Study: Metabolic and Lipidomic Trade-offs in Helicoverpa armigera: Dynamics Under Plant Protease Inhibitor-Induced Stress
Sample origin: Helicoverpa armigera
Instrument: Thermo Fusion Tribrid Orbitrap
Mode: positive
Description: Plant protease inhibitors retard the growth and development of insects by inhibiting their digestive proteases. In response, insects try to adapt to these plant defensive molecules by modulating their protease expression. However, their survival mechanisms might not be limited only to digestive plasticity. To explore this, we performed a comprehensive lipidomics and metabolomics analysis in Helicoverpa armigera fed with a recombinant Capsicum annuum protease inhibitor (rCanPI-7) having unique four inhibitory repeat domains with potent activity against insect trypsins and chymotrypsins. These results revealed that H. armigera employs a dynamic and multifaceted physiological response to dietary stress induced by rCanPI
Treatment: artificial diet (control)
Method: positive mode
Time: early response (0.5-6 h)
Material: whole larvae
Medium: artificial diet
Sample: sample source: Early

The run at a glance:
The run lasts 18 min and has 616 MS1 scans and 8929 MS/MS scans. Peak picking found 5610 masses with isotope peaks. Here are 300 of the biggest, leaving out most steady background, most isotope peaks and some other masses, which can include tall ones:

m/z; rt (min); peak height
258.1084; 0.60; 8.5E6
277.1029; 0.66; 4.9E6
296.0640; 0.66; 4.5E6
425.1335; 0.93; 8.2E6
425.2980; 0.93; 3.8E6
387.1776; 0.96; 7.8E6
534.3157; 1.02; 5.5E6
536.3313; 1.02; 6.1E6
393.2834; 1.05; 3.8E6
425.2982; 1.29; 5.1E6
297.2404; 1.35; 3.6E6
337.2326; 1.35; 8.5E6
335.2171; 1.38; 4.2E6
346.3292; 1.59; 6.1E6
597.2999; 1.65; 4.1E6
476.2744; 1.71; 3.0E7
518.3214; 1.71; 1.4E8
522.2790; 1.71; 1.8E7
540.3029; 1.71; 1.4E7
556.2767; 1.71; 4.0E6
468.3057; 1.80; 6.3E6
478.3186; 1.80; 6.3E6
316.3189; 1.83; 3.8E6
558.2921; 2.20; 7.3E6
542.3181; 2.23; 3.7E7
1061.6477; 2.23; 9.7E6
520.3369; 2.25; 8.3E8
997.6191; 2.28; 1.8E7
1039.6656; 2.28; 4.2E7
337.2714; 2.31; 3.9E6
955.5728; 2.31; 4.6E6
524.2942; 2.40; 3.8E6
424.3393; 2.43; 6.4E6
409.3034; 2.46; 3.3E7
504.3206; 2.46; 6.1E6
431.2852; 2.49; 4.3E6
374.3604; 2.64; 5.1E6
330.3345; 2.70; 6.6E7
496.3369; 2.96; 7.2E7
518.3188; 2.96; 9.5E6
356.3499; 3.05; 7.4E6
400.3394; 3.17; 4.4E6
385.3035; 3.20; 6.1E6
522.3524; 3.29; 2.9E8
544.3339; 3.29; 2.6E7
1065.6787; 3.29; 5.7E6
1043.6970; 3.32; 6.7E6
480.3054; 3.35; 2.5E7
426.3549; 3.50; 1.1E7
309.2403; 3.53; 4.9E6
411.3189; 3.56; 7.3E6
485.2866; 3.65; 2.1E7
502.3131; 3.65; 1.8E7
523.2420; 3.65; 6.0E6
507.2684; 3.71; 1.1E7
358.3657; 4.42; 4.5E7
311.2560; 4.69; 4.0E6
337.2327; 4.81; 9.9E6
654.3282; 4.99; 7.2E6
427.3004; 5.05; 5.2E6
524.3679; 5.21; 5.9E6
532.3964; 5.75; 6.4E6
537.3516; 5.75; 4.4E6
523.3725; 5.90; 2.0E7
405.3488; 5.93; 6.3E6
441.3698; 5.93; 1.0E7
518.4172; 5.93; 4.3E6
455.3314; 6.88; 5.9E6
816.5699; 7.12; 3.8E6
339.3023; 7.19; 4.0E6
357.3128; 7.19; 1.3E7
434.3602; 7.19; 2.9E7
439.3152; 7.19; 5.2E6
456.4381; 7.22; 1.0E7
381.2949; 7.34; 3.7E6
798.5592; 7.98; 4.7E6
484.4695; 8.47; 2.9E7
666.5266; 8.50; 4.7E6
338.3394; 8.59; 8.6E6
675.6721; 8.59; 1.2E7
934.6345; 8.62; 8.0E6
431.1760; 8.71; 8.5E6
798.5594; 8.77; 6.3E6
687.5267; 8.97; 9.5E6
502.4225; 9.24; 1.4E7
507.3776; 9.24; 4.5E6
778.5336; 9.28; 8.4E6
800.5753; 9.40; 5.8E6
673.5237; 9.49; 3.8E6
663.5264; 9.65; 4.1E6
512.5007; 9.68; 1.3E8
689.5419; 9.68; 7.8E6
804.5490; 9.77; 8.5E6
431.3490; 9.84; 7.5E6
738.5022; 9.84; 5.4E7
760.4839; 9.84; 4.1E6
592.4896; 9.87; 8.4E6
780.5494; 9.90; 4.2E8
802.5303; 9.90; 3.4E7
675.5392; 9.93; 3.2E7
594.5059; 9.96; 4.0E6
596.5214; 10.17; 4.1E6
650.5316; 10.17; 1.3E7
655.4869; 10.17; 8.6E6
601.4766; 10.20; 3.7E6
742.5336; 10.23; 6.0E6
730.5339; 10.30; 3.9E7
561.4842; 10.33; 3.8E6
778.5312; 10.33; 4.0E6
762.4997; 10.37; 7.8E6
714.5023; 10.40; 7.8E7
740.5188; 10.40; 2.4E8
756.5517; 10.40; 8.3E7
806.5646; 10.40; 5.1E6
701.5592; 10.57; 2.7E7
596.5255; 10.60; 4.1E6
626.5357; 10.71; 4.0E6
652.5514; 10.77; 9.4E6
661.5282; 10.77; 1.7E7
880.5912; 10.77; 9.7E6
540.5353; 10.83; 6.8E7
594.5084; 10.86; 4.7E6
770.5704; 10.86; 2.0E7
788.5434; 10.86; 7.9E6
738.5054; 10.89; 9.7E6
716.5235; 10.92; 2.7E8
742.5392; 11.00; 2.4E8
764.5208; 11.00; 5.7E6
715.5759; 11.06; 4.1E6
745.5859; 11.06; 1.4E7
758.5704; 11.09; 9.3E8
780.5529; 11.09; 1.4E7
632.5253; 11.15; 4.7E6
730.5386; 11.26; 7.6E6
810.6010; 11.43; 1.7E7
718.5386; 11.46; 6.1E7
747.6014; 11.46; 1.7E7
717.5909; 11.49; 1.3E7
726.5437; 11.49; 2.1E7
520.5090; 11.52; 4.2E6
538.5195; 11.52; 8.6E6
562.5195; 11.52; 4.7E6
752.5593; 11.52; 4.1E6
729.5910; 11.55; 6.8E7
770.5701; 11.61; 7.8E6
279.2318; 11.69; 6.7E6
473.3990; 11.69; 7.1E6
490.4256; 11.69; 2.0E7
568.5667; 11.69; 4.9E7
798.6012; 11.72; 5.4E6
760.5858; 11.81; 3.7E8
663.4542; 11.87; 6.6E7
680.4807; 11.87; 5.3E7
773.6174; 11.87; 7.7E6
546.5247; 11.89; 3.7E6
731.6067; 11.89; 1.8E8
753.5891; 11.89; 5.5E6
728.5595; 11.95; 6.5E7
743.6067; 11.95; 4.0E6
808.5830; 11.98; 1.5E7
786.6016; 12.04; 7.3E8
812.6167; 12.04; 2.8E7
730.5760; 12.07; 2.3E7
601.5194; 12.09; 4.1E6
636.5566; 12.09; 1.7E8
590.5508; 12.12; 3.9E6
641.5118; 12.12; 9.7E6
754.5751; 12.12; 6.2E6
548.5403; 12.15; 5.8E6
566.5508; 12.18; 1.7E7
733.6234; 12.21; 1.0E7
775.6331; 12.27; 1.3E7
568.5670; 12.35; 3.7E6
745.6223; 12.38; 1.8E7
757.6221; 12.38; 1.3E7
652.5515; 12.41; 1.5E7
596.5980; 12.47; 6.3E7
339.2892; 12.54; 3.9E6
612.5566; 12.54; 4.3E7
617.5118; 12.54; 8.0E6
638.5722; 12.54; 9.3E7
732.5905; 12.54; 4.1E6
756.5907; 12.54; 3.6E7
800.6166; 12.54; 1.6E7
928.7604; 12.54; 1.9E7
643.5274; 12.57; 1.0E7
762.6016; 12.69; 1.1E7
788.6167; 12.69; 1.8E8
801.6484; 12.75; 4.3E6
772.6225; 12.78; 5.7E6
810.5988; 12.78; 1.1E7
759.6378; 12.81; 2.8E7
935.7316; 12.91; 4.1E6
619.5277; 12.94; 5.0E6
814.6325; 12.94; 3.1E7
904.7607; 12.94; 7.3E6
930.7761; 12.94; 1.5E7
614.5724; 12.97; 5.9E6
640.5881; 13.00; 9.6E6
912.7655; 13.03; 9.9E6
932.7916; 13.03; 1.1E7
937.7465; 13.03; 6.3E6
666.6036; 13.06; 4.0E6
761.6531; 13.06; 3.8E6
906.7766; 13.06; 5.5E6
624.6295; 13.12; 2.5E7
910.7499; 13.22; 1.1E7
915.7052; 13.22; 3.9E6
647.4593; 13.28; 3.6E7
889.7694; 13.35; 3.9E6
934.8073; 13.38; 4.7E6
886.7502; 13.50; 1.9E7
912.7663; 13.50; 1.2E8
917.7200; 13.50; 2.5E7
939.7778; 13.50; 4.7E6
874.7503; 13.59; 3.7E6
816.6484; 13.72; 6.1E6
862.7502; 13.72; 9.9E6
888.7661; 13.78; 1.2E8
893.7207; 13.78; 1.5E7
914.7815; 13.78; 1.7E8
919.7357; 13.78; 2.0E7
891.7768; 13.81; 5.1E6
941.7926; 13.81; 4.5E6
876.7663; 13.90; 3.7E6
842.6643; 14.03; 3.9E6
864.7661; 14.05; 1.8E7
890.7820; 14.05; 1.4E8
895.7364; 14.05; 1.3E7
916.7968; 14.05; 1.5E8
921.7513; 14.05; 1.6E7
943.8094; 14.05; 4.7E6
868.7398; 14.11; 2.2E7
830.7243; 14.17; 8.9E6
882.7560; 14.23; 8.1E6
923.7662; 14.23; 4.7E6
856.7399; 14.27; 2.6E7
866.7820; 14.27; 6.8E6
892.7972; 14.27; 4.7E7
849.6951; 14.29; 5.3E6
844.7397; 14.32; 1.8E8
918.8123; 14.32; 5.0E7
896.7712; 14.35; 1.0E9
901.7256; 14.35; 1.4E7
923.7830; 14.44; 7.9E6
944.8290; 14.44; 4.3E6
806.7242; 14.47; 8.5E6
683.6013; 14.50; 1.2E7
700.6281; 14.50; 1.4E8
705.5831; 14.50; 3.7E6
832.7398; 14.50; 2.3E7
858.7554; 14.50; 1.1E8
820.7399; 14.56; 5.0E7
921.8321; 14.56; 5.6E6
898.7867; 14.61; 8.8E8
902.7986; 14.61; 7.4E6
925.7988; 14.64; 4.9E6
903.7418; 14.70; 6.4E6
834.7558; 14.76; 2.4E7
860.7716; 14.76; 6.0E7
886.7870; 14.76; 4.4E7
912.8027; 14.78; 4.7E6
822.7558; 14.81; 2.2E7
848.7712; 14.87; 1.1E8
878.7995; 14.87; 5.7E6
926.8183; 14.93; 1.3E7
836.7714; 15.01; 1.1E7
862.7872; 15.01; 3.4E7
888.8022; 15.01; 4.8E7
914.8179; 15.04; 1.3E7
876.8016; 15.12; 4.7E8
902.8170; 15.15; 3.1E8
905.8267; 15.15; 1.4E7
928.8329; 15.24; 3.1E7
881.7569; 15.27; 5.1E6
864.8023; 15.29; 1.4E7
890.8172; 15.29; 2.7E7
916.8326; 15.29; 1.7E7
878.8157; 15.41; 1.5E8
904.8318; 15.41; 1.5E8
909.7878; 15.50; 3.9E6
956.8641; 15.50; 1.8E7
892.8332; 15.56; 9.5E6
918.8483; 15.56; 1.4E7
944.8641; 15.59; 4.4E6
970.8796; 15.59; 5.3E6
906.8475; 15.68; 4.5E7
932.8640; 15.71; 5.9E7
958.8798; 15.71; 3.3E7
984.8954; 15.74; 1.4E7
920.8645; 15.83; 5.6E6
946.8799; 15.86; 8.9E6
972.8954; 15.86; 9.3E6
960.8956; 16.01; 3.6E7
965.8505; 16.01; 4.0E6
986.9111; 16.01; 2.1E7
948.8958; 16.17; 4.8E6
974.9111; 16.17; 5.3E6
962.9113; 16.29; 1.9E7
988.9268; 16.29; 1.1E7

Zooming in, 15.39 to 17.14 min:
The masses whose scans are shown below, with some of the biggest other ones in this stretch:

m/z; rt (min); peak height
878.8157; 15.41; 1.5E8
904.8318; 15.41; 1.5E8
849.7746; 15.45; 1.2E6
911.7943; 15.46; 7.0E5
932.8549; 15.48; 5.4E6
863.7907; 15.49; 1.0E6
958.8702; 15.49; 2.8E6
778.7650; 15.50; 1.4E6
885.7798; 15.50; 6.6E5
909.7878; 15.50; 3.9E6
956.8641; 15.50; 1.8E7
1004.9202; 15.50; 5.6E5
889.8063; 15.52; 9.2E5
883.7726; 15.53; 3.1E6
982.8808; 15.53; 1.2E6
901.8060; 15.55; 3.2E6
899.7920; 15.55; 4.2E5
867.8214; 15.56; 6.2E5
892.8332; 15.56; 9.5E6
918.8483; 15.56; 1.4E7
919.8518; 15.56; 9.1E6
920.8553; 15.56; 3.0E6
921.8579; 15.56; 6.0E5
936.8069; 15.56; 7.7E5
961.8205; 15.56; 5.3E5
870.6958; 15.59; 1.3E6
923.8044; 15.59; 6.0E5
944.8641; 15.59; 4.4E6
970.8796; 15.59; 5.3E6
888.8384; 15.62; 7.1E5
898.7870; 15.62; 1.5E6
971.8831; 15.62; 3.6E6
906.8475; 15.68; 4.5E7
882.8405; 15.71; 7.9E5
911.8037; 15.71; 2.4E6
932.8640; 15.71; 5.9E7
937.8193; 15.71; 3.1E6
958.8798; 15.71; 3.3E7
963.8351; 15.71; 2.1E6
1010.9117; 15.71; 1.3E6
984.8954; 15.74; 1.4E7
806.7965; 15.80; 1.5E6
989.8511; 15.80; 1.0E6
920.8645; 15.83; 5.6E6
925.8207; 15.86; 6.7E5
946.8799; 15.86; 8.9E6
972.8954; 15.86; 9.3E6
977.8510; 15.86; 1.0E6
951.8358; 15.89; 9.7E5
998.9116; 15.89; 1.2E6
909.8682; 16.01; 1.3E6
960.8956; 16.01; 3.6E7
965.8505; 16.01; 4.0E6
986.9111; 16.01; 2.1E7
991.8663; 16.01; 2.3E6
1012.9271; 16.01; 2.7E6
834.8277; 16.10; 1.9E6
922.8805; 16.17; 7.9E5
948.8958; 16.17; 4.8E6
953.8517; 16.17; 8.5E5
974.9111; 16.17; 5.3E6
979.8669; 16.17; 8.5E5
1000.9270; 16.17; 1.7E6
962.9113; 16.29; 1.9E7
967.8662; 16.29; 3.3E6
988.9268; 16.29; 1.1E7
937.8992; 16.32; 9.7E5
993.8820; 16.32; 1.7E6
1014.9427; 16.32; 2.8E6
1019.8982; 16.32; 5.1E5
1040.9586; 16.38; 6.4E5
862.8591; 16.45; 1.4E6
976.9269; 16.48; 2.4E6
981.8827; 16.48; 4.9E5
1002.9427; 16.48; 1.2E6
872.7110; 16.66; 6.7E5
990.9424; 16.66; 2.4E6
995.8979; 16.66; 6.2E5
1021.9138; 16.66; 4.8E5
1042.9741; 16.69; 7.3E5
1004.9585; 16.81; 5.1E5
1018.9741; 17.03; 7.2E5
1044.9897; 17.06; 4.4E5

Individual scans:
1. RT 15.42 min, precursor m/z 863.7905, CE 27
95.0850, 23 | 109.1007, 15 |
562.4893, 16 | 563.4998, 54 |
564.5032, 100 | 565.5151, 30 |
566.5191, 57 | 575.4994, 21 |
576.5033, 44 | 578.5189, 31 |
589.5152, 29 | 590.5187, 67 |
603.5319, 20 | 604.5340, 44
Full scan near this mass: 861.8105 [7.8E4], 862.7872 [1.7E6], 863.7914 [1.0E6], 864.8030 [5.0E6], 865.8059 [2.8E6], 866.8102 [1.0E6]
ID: Ion formula probably C54H104NO6+.

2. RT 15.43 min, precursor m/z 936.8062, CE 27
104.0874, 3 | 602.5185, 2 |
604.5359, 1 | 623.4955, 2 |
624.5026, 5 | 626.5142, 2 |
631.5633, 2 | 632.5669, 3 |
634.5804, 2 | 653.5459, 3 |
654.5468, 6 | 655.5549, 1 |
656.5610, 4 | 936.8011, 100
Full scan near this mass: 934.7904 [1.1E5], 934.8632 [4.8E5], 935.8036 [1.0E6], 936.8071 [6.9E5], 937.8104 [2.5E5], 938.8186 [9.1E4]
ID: Ion formula probably C58H107NNaO6+. Another ion of the same compound would help confirm this. (p = 0.87).
Peak assignments:
936.8011 C58H107NNaO6+ precursor
655.5549 C41H76NaO4+
654.5468 C42H72NO4+
632.5669 C42H75NNaO+
626.5142 C40H68NO4+
623.4955 C39H68NaO4+
604.5359 C40H71NNaO+
602.5185 C40H69NNaO+

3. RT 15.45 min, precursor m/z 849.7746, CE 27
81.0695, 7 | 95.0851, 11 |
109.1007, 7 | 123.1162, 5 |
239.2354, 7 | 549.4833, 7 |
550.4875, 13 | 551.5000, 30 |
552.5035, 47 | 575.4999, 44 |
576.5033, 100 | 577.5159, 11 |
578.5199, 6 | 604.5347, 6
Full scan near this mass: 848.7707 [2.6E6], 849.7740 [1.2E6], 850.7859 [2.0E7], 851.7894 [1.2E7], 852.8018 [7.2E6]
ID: Ion formula probably C53H102NO6+.

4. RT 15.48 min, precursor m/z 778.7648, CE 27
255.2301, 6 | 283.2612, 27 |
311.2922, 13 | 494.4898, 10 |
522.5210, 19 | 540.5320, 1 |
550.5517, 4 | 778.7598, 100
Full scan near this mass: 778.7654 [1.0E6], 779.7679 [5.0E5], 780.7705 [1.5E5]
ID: Ion formula probably C50H100NO4+. (p = 0.53).
Peak assignments:
778.7598 C50H100NO4+ precursor
550.5517 C36H72NO2+
540.5320 C34H70NO3+
522.5210 C34H68NO2+
494.4898 C32H64NO2+
311.2922 C20H39O2+
283.2612 C18H35O2+
255.2301 C16H31O2+

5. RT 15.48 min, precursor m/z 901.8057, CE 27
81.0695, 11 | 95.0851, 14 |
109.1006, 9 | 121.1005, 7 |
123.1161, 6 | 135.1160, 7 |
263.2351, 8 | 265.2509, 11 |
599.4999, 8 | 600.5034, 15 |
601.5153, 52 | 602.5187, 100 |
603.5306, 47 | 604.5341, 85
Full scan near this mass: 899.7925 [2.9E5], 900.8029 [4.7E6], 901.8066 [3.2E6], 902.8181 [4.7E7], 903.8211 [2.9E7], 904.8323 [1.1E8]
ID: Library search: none. No formula scored well. Low-mass fragments fit 135.1160 C10H15+, 123.1161 C9H15+, 121.1005 C9H13+, 109.1006 C8H13+, 95.0851 C7H11+, 81.0695 C6H9+.

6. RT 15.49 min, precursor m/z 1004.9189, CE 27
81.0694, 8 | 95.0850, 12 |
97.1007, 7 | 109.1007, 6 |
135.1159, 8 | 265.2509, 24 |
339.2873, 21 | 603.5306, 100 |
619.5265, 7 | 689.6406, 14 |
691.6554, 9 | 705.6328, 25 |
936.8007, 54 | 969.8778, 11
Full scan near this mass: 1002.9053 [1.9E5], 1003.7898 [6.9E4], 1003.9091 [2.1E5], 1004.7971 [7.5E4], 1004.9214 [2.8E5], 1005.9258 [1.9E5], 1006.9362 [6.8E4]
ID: Ion formula probably C63H122NO7+.
Peak assignments:
969.8778 C63H117O6+ (loss of H2O + NH3)
705.6328 C45H85O5+
691.6554 C45H87O4+
689.6406 C45H85O4+
619.5265 C39H71O5+
603.5306 C39H71O4+
339.2873 C21H39O3+
265.2509 C18H33O+
135.1159 C10H15+
109.1007 C8H13+
97.1007 C7H13+
95.0850 C7H11+
81.0694 C6H9+

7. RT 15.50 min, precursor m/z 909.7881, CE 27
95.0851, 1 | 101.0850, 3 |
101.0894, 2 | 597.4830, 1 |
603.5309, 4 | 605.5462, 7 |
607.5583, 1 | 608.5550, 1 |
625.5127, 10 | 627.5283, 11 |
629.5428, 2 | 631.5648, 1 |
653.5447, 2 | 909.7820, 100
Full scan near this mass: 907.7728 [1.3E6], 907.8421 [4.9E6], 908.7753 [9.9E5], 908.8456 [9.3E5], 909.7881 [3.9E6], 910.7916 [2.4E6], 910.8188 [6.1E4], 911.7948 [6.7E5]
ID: C57H106NaO6+; most likely C57H106O6 as [M+Na]+. No structure assigned. (p = 0.92). Likely class: Glycerolipids.
Peak assignments:
909.7820 C57H106NaO6+ precursor
653.5447 C41H74NaO4+
625.5127 C39H70NaO4+
597.4830 C37H66NaO4+
95.0851 C7H11+

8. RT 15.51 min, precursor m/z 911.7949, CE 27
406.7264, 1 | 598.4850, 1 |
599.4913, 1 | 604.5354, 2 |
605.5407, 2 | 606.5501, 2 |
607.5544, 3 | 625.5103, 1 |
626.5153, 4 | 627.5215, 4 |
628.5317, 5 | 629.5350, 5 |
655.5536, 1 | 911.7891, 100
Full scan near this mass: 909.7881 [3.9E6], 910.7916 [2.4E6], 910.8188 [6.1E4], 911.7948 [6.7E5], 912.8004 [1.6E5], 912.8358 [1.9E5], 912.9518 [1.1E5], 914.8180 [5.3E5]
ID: Ion formula probably C57H106NaO6+. The selected precursor is its M+2 isotope peak.

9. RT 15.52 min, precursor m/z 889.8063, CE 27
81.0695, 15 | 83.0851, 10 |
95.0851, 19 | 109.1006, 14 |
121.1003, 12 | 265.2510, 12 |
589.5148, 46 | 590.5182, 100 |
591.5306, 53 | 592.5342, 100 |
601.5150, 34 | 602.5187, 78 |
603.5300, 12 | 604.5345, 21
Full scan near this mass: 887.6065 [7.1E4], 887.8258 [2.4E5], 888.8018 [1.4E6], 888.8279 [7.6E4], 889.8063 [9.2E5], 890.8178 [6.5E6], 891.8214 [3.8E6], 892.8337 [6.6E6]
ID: Composition C56H106NO6+; not identified further. (p = 0.97) Likely class: Glycerolipids. The selected precursor is its M+1 isotope peak.

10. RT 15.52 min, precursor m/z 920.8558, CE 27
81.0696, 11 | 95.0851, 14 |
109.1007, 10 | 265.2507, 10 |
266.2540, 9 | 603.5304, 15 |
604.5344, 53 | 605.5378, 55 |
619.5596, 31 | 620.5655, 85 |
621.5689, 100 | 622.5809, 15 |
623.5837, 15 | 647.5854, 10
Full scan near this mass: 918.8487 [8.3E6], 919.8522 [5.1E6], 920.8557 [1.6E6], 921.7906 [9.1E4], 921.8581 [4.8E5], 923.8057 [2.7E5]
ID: Composition C58H112NO6+; not identified further. (p = 0.91) Likely class: Glycerolipids. The selected precursor is its M+2 isotope peak.

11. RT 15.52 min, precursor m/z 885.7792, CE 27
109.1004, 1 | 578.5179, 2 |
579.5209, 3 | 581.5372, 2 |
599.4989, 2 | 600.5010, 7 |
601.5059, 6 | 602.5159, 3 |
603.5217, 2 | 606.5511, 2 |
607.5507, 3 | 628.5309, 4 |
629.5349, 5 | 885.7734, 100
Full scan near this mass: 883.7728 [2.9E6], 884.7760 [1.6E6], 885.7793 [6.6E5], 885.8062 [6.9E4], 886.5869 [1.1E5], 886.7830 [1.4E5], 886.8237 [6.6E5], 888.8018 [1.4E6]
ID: Ion formula probably C55H104NaO6+. The selected precursor is its M+2 isotope peak.

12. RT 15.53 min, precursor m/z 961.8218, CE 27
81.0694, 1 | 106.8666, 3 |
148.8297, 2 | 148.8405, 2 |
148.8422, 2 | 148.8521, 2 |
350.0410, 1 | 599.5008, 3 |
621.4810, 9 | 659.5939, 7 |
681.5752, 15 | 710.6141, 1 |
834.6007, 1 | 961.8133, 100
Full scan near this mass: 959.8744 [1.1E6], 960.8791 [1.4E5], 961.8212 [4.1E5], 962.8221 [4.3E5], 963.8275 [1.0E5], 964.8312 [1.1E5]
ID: Ion formula probably C61H110NaO6+.
Peak assignments:
961.8133 C61H110NaO6+ precursor
621.4810 C39H66NaO4+
81.0694 C6H9+

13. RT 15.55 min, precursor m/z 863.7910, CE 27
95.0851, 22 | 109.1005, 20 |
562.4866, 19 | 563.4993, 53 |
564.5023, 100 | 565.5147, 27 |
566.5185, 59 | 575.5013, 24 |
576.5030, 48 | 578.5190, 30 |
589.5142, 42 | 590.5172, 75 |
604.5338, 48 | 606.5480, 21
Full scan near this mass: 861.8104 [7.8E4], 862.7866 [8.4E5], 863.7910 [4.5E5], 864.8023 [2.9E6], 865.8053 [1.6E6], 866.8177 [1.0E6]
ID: Composition C54H104NO6+; not identified further. (p = 0.96) Likely class: Glycerolipids. The selected precursor is its M+1 isotope peak.

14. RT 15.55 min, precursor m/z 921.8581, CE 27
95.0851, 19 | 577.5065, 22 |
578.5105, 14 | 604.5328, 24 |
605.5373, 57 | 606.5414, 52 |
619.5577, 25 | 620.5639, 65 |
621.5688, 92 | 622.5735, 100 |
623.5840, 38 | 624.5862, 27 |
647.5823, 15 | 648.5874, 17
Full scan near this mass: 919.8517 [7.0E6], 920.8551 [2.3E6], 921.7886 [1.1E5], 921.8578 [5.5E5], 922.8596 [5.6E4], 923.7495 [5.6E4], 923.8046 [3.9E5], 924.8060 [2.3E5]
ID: Composition C57H113N2O6+; not identified further. Another ion of the same compound would help confirm this. (p = 0.97).
Peak assignments:
648.5874 C41H78NO4+
624.5862 C39H78NO4+
622.5735 C39H76NO4+
606.5414 C38H72NO4+
578.5105 C36H68NO4+
95.0851 C7H11+

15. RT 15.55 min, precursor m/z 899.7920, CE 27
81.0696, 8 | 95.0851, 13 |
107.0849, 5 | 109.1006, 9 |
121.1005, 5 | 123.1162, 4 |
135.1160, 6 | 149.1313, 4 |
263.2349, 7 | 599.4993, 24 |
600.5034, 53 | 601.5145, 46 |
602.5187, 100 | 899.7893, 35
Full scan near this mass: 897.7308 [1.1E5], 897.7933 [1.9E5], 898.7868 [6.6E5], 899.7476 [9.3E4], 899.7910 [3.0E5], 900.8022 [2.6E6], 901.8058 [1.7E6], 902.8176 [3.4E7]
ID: Ion formula probably C57H104NO6+.

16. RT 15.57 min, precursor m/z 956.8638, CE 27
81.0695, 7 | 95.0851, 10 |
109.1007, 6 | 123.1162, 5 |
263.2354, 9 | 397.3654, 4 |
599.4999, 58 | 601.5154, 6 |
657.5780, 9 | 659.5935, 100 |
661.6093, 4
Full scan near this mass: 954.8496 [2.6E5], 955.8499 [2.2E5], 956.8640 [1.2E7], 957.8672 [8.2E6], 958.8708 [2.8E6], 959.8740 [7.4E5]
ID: Lipid: TG 58:4 (C61H110O6, [M+NH4]+). Only the total of carbons and double bonds is known.
Peak assignments:
661.6093 C43H81O4+
659.5935 C43H79O4+
657.5780 C43H77O4+
601.5154 C39H69O4+
599.4999 C39H67O4+
397.3654 C25H49O3+
263.2354 C18H31O+
123.1162 C9H15+
109.1007 C8H13+
95.0851 C7H11+
81.0695 C6H9+

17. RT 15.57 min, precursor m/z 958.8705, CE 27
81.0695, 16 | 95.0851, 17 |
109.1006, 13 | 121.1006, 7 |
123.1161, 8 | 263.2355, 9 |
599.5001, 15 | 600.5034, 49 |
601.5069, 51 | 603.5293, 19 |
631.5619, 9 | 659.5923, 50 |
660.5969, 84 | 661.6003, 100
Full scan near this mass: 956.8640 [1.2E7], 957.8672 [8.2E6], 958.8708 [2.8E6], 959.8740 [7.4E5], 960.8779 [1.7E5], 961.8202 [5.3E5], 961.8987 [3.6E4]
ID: Composition C61H116NO6+; not identified further. (p = 0.95). Likely class: Glycerolipids. A better scan would help confirm this.
Peak assignments:
659.5923 C43H79O4+
631.5619 C41H75O4+
603.5293 C39H71O4+
263.2355 C18H31O+
123.1161 C9H15+
121.1006 C9H13+
109.1006 C8H13+
95.0851 C7H11+
81.0695 C6H9+

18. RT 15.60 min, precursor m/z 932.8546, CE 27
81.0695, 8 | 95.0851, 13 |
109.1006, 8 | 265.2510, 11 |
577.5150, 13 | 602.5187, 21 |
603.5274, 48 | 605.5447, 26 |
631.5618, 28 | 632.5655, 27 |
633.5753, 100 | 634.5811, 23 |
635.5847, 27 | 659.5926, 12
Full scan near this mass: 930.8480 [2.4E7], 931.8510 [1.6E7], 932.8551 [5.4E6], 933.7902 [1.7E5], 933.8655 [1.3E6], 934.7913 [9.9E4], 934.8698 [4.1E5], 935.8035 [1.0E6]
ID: Composition C59H114NO6+; not identified further. (p = 1.00).
Peak assignments:
659.5926 C43H79O4+
633.5753 C41H77O4+
631.5618 C41H75O4+
605.5447 C39H73O4+
603.5274 C39H71O4+
577.5150 C37H69O4+
265.2510 C18H33O+
109.1006 C8H13+
95.0851 C7H11+
81.0695 C6H9+

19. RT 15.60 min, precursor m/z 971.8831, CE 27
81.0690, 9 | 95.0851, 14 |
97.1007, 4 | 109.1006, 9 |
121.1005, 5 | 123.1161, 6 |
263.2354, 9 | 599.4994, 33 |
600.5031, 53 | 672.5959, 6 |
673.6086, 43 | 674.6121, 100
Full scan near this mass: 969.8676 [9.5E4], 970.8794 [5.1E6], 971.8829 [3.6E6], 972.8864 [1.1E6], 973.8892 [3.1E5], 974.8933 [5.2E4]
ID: Ion formula probably C62H116NO6+.

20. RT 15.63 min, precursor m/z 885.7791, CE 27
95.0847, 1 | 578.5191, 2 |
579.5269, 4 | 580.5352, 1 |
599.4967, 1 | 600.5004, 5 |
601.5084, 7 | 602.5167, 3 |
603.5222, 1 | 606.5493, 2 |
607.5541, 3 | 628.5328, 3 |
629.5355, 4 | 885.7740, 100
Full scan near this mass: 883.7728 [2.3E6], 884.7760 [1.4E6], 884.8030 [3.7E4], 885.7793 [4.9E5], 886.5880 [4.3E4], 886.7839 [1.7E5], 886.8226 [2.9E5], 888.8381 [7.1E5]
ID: Ion formula probably C55H104NaO6+.

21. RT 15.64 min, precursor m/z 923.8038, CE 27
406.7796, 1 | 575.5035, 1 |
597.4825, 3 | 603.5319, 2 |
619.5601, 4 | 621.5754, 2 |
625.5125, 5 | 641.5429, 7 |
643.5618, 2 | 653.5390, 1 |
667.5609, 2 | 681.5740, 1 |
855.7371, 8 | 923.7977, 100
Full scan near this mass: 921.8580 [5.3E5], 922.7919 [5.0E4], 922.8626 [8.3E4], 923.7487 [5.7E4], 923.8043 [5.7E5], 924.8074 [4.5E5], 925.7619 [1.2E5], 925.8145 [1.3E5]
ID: Ion formula probably C58H108NaO6+.
Peak assignments:
923.7977 C58H108NaO6+ precursor
855.7371 C53H100NaO6+ (loss of C5H8)
681.5740 C43H78NaO4+
667.5609 C42H76NaO4+
653.5390 C41H74NaO4+
625.5125 C39H70NaO4+
597.4825 C37H66NaO4+
575.5035 C37H67O4+

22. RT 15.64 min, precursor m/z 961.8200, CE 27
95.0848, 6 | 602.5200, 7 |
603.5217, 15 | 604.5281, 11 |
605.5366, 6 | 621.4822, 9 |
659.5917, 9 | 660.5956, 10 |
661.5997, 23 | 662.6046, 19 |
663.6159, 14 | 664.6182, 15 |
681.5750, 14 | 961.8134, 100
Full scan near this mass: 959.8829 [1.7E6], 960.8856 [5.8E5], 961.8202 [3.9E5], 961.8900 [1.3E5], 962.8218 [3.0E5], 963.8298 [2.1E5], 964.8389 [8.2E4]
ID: Elutes with scan 16, and the two masses fit one molecule, C61H110O6, as [M+NH4]+ there and [M+Na]+ here. That would make the ion C61H110NaO6+.

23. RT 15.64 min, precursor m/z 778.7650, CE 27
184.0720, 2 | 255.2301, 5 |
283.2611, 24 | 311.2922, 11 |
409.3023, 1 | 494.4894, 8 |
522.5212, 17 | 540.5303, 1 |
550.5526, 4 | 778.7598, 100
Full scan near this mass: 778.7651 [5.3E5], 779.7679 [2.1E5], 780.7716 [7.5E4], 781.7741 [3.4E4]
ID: Ion formula probably C50H100NO4+. (p = 0.53).
Peak assignments:
778.7598 C50H100NO4+ precursor
550.5526 C36H72NO2+
540.5303 C34H70NO3+
522.5212 C34H68NO2+
494.4894 C32H64NO2+
311.2922 C20H39O2+
283.2611 C18H35O2+
255.2301 C16H31O2+

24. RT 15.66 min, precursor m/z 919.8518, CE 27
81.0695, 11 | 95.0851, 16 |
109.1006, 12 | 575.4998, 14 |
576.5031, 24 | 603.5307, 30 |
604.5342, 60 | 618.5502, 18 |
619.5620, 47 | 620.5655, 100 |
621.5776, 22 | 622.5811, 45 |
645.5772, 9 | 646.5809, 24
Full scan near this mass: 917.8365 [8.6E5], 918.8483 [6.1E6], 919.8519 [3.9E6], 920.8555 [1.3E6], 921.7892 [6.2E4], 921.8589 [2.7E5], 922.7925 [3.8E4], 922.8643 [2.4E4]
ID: Ion formula probably C58H112NO6+.

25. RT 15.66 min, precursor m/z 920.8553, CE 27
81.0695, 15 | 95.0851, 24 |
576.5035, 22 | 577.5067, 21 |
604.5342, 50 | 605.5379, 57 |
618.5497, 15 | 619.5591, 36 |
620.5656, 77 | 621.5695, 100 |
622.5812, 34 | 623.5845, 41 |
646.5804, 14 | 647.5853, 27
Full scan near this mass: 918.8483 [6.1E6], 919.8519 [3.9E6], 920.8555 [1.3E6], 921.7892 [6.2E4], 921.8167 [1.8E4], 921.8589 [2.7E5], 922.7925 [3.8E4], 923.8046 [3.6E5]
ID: Composition C58H112NO6+; not identified further. The selected precursor is its M+2 isotope peak. (p = 0.92)

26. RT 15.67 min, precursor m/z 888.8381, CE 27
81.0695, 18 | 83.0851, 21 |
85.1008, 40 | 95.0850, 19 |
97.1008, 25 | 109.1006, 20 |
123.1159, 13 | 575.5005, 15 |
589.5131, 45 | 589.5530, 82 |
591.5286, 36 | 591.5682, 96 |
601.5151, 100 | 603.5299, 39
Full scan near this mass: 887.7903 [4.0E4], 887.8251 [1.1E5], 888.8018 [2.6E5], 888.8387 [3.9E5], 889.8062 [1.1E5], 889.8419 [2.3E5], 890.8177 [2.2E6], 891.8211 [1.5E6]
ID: Composition C57H110NO5+; not identified further. (p = 0.95). Likely class: Glycerolipids.
Peak assignments:
603.5299 C39H71O4+
591.5682 C39H75O3+
591.5286 C38H71O4+
589.5530 C39H73O3+
589.5131 C38H69O4+
575.5005 C37H67O4+
123.1159 C9H15+
109.1006 C8H13+
97.1008 C7H13+
95.0850 C7H11+
85.1008 C6H13+
83.0851 C6H11+
81.0695 C6H9+

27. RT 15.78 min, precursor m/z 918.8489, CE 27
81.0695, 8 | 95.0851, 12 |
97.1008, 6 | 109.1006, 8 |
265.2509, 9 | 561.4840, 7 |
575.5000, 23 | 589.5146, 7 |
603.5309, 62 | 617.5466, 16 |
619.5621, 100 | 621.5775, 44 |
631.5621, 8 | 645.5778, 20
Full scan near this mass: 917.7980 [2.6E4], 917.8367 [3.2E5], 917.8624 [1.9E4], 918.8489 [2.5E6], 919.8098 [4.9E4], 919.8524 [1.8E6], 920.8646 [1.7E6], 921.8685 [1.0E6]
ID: triacylglycerol; TG 55:2; C58H108O6; [M+NH4]+.
Peak assignments:
645.5778 C42H77O4+
631.5621 C41H75O4+
621.5775 C40H77O4+
619.5621 C40H75O4+
617.5466 C40H73O4+
603.5309 C39H71O4+
589.5146 C38H69O4+
575.5000 C37H67O4+
561.4840 C36H65O4+
265.2509 C18H33O+
109.1006 C8H13+
97.1008 C7H13+
95.0851 C7H11+
81.0695 C6H9+

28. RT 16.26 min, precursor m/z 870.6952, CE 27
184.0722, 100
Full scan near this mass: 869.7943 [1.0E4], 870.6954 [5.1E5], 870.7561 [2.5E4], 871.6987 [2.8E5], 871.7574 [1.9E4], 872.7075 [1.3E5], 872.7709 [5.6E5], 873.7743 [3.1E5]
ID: C50H97NO8P+; most likely C50H96NO8P as [M+H]+. No structure assigned. (p = 0.97). Likely class: Glycerophospholipids.
Peak assignments:
184.0722 C5H15NO4P+

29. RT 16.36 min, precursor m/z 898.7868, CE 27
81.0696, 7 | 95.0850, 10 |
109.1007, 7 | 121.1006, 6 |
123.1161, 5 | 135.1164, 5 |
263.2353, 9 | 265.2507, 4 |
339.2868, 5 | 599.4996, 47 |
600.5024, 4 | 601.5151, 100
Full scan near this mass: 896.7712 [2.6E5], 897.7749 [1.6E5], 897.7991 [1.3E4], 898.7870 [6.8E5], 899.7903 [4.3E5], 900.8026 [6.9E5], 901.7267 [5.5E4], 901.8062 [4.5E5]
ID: C57H104NO6+; most likely C57H100O6 as [M+NH4]+. No structure assigned. (p = 0.99). Likely class: Glycerolipids.
Peak assignments:
601.5151 C39H69O4+
599.4996 C39H67O4+
339.2868 C21H39O3+
265.2507 C18H33O+
263.2353 C18H31O+
135.1164 C10H15+
123.1161 C9H15+
121.1006 C9H13+
109.1007 C8H13+
95.0850 C7H11+
81.0696 C6H9+

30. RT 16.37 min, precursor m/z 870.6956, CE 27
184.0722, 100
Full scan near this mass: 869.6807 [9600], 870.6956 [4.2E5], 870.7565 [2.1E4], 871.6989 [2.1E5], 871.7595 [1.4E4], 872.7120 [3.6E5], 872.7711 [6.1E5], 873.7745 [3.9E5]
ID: C50H97NO8P+; most likely C50H96NO8P as [M+H]+. No structure assigned. (p = 0.97). Likely class: Glycerophospholipids.
Peak assignments:
184.0722 C5H15NO4P+

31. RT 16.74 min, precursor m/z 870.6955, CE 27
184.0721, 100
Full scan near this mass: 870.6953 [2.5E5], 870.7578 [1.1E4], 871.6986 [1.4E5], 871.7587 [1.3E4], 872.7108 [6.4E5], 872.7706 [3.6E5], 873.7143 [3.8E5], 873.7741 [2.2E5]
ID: C50H97NO8P+; most likely C50H96NO8P as [M+H]+. No structure assigned. (p = 0.97). Likely class: Glycerophospholipids.
Peak assignments:
184.0721 C5H15NO4P+

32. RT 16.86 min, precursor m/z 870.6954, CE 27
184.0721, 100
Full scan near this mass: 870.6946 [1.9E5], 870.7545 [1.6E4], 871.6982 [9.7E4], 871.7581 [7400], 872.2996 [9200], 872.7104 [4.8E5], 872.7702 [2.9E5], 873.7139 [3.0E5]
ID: PC 42:2, C50H96NO8P, [M+H]+; phosphatidylcholine by its class-specific fragments.
Peak assignments:
184.0721 C5H15NO4P+

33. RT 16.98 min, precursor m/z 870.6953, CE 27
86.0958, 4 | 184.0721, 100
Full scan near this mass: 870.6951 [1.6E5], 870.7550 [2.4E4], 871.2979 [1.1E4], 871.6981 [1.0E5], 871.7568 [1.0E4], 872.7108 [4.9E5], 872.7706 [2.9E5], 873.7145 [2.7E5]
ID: [M+H]+ of PC 42:2, C50H96NO8P (rule-based lipid annotation). Sum composition; the individual chains are not resolved.
Peak assignments:
184.0721 C5H15NO4P+
86.0958 C5H12N+

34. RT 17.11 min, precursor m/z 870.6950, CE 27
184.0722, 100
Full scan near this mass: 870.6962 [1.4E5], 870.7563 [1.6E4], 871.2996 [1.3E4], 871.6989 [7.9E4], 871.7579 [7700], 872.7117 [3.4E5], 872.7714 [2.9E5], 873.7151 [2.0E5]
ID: Level 3: PC 42:2 | C50H96NO8P | [M+H]+.
Peak assignments:
184.0722 C5H15NO4P+

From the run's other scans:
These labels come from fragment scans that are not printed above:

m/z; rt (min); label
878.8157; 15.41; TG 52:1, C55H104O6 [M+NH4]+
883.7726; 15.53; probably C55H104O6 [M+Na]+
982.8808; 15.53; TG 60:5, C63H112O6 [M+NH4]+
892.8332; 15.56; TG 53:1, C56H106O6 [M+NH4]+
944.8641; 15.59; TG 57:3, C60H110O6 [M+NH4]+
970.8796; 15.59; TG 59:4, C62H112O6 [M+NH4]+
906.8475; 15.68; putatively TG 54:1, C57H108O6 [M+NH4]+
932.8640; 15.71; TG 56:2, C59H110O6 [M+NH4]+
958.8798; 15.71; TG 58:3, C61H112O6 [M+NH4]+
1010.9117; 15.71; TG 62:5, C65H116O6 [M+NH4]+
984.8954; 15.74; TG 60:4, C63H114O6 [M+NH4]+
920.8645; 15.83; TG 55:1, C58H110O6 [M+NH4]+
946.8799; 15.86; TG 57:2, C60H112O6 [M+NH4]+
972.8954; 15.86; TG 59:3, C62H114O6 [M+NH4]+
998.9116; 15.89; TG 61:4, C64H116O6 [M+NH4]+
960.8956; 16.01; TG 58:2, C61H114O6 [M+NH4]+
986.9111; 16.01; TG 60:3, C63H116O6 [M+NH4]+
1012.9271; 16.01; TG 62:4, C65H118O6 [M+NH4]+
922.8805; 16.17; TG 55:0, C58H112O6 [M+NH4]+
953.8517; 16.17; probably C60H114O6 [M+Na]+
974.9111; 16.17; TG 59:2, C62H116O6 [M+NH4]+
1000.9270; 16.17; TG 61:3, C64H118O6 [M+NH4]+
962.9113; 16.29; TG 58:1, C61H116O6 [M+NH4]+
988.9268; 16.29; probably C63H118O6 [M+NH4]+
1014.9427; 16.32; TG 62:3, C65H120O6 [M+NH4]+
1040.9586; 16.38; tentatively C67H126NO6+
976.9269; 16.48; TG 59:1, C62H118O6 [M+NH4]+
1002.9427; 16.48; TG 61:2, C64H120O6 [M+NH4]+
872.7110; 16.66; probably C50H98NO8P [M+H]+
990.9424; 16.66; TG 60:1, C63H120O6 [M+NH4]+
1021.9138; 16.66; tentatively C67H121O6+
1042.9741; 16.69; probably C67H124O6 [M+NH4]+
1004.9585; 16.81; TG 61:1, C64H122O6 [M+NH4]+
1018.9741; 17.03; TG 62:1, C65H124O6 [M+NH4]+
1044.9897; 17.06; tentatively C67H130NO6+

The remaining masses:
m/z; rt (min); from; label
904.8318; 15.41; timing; probably [M+NH4]+ of the molecule that gives 909.7878 (C57H106O6)
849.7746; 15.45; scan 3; perhaps an isotope peak of C53H102NO6+
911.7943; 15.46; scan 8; perhaps an isotope peak of C57H106NaO6+
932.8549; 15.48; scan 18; C59H114NO6+
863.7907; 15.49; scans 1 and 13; perhaps an isotope peak of C54H104NO6+
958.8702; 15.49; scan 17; probably C61H116NO6+
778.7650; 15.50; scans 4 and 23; tentatively C50H100NO4+
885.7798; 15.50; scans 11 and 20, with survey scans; probably an isotope peak of 883.7726
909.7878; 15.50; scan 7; probably C57H106O6 [M+Na]+
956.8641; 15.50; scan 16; TG 58:4, C61H110O6 [M+NH4]+
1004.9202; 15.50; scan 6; tentatively C63H122NO7+
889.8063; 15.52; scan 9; perhaps an isotope peak of C56H106NO6+
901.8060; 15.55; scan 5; unlabelled
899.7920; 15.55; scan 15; perhaps an isotope peak of C57H104NO6+
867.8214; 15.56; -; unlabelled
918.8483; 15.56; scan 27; TG 55:2, C58H108O6 [M+NH4]+
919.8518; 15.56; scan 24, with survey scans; probably an isotope peak of 918.8483
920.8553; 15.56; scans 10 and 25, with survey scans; probably an isotope peak of 918.8483
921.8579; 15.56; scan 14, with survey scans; probably an isotope peak of 918.8483, and not the ion that its scan alone suggests
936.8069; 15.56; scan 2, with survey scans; probably an isotope peak of 935.8036, and not the ion that its scan alone suggests
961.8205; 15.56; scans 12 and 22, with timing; probably [M+Na]+ of the molecule that gives 956.8641 (TG 58:4)
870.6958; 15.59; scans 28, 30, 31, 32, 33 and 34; PC 42:2, C50H96NO8P [M+H]+
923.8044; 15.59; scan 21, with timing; probably [M+Na]+ of the molecule that gives 918.8483 (TG 55:2)
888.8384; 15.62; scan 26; C57H110NO5+
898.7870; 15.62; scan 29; probably C57H100O6 [M+NH4]+
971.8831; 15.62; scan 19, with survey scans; probably an isotope peak of 970.8796
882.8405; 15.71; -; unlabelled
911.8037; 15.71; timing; probably [M+Na]+ of the molecule that gives 906.8475 (putatively TG 54:1)
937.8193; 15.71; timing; probably [M+Na]+ of the molecule that gives 932.8640 (TG 56:2)
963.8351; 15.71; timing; probably [M+Na]+ of the molecule that gives 958.8798 (TG 58:3)
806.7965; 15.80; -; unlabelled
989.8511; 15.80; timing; probably [M+Na]+ of the molecule that gives 984.8954 (TG 60:4)
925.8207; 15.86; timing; probably [M+Na]+ of the molecule that gives 920.8645 (TG 55:1)
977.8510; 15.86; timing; probably [M+Na]+ of the molecule that gives 972.8954 (TG 59:3)
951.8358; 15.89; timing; probably [M+Na]+ of the molecule that gives 946.8799 (TG 57:2)
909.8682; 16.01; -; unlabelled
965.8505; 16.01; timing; probably [M+Na]+ of the molecule that gives 960.8956 (TG 58:2)
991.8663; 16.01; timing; probably [M+Na]+ of the molecule that gives 986.9111 (TG 60:3)
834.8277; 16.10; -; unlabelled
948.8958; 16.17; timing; probably [M+NH4]+ of the molecule that gives 953.8517 (C60H114O6)
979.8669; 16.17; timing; probably [M+Na]+ of the molecule that gives 974.9111 (TG 59:2)
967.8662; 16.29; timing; probably [M+Na]+ of the molecule that gives 962.9113 (TG 58:1)
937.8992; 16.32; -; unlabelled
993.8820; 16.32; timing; probably [M+Na]+ of the molecule that gives 988.9268 (C63H118O6)
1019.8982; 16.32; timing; probably [M+Na]+ of the molecule that gives 1014.9427 (TG 62:3)
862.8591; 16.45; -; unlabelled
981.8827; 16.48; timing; probably [M+Na]+ of the molecule that gives 976.9269 (TG 59:1)
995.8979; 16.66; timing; probably [M+Na]+ of the molecule that gives 990.9424 (TG 60:1)

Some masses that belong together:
- At 15.50 min, 2 masses probably come from one molecule, TG 58:4 (C61H110O6): 956.8641 [M+NH4]+ and 961.8205 [M+Na]+.
- At 15.50 min, 2 masses probably come from one molecule, C57H106O6: 909.7878 [M+Na]+ and 904.8318 [M+NH4]+.
- At 15.56 min, 2 masses probably come from one molecule, TG 55:2 (C58H108O6): 918.8483 [M+NH4]+ and 923.8044 [M+Na]+.
- At 15.68 min, 2 masses probably come from one molecule, putatively TG 54:1 (C57H108O6): 906.8475 [M+NH4]+ and 911.8037 [M+Na]+.
- At 15.71 min, 2 masses probably come from one molecule, TG 56:2 (C59H110O6): 932.8640 [M+NH4]+ and 937.8193 [M+Na]+.
- At 15.71 min, 2 masses probably come from one molecule, TG 58:3 (C61H112O6): 958.8798 [M+NH4]+ and 963.8351 [M+Na]+.
- At 15.74 min, 2 masses probably come from one molecule, TG 60:4 (C63H114O6): 984.8954 [M+NH4]+ and 989.8511 [M+Na]+.
- At 15.83 min, 2 masses probably come from one molecule, TG 55:1 (C58H110O6): 920.8645 [M+NH4]+ and 925.8207 [M+Na]+.
- At 15.86 min, 2 masses probably come from one molecule, TG 59:3 (C62H114O6): 972.8954 [M+NH4]+ and 977.8510 [M+Na]+.
- At 15.86 min, 2 masses probably come from one molecule, TG 57:2 (C60H112O6): 946.8799 [M+NH4]+ and 951.8358 [M+Na]+.
- At 16.01 min, 2 masses probably come from one molecule, TG 58:2 (C61H114O6): 960.8956 [M+NH4]+ and 965.8505 [M+Na]+.
- At 16.01 min, 2 masses probably come from one molecule, TG 60:3 (C63H116O6): 986.9111 [M+NH4]+ and 991.8663 [M+Na]+.
- At 16.17 min, 2 masses probably come from one molecule, TG 59:2 (C62H116O6): 974.9111 [M+NH4]+ and 979.8669 [M+Na]+.
- At 16.17 min, 2 masses probably come from one molecule, C60H114O6: 953.8517 [M+Na]+ and 948.8958 [M+NH4]+.
- At 16.29 min, 2 masses probably come from one molecule, TG 58:1 (C61H116O6): 962.9113 [M+NH4]+ and 967.8662 [M+Na]+.
- At 16.29 min, 2 masses probably come from one molecule, C63H118O6: 988.9268 [M+NH4]+ and 993.8820 [M+Na]+.
- At 16.32 min, 2 masses probably come from one molecule, TG 62:3 (C65H120O6): 1014.9427 [M+NH4]+ and 1019.8982 [M+Na]+.
- At 16.48 min, 2 masses probably come from one molecule, TG 59:1 (C62H118O6): 976.9269 [M+NH4]+ and 981.8827 [M+Na]+.
- At 16.66 min, 2 masses probably come from one molecule, TG 60:1 (C63H120O6): 990.9424 [M+NH4]+ and 995.8979 [M+Na]+.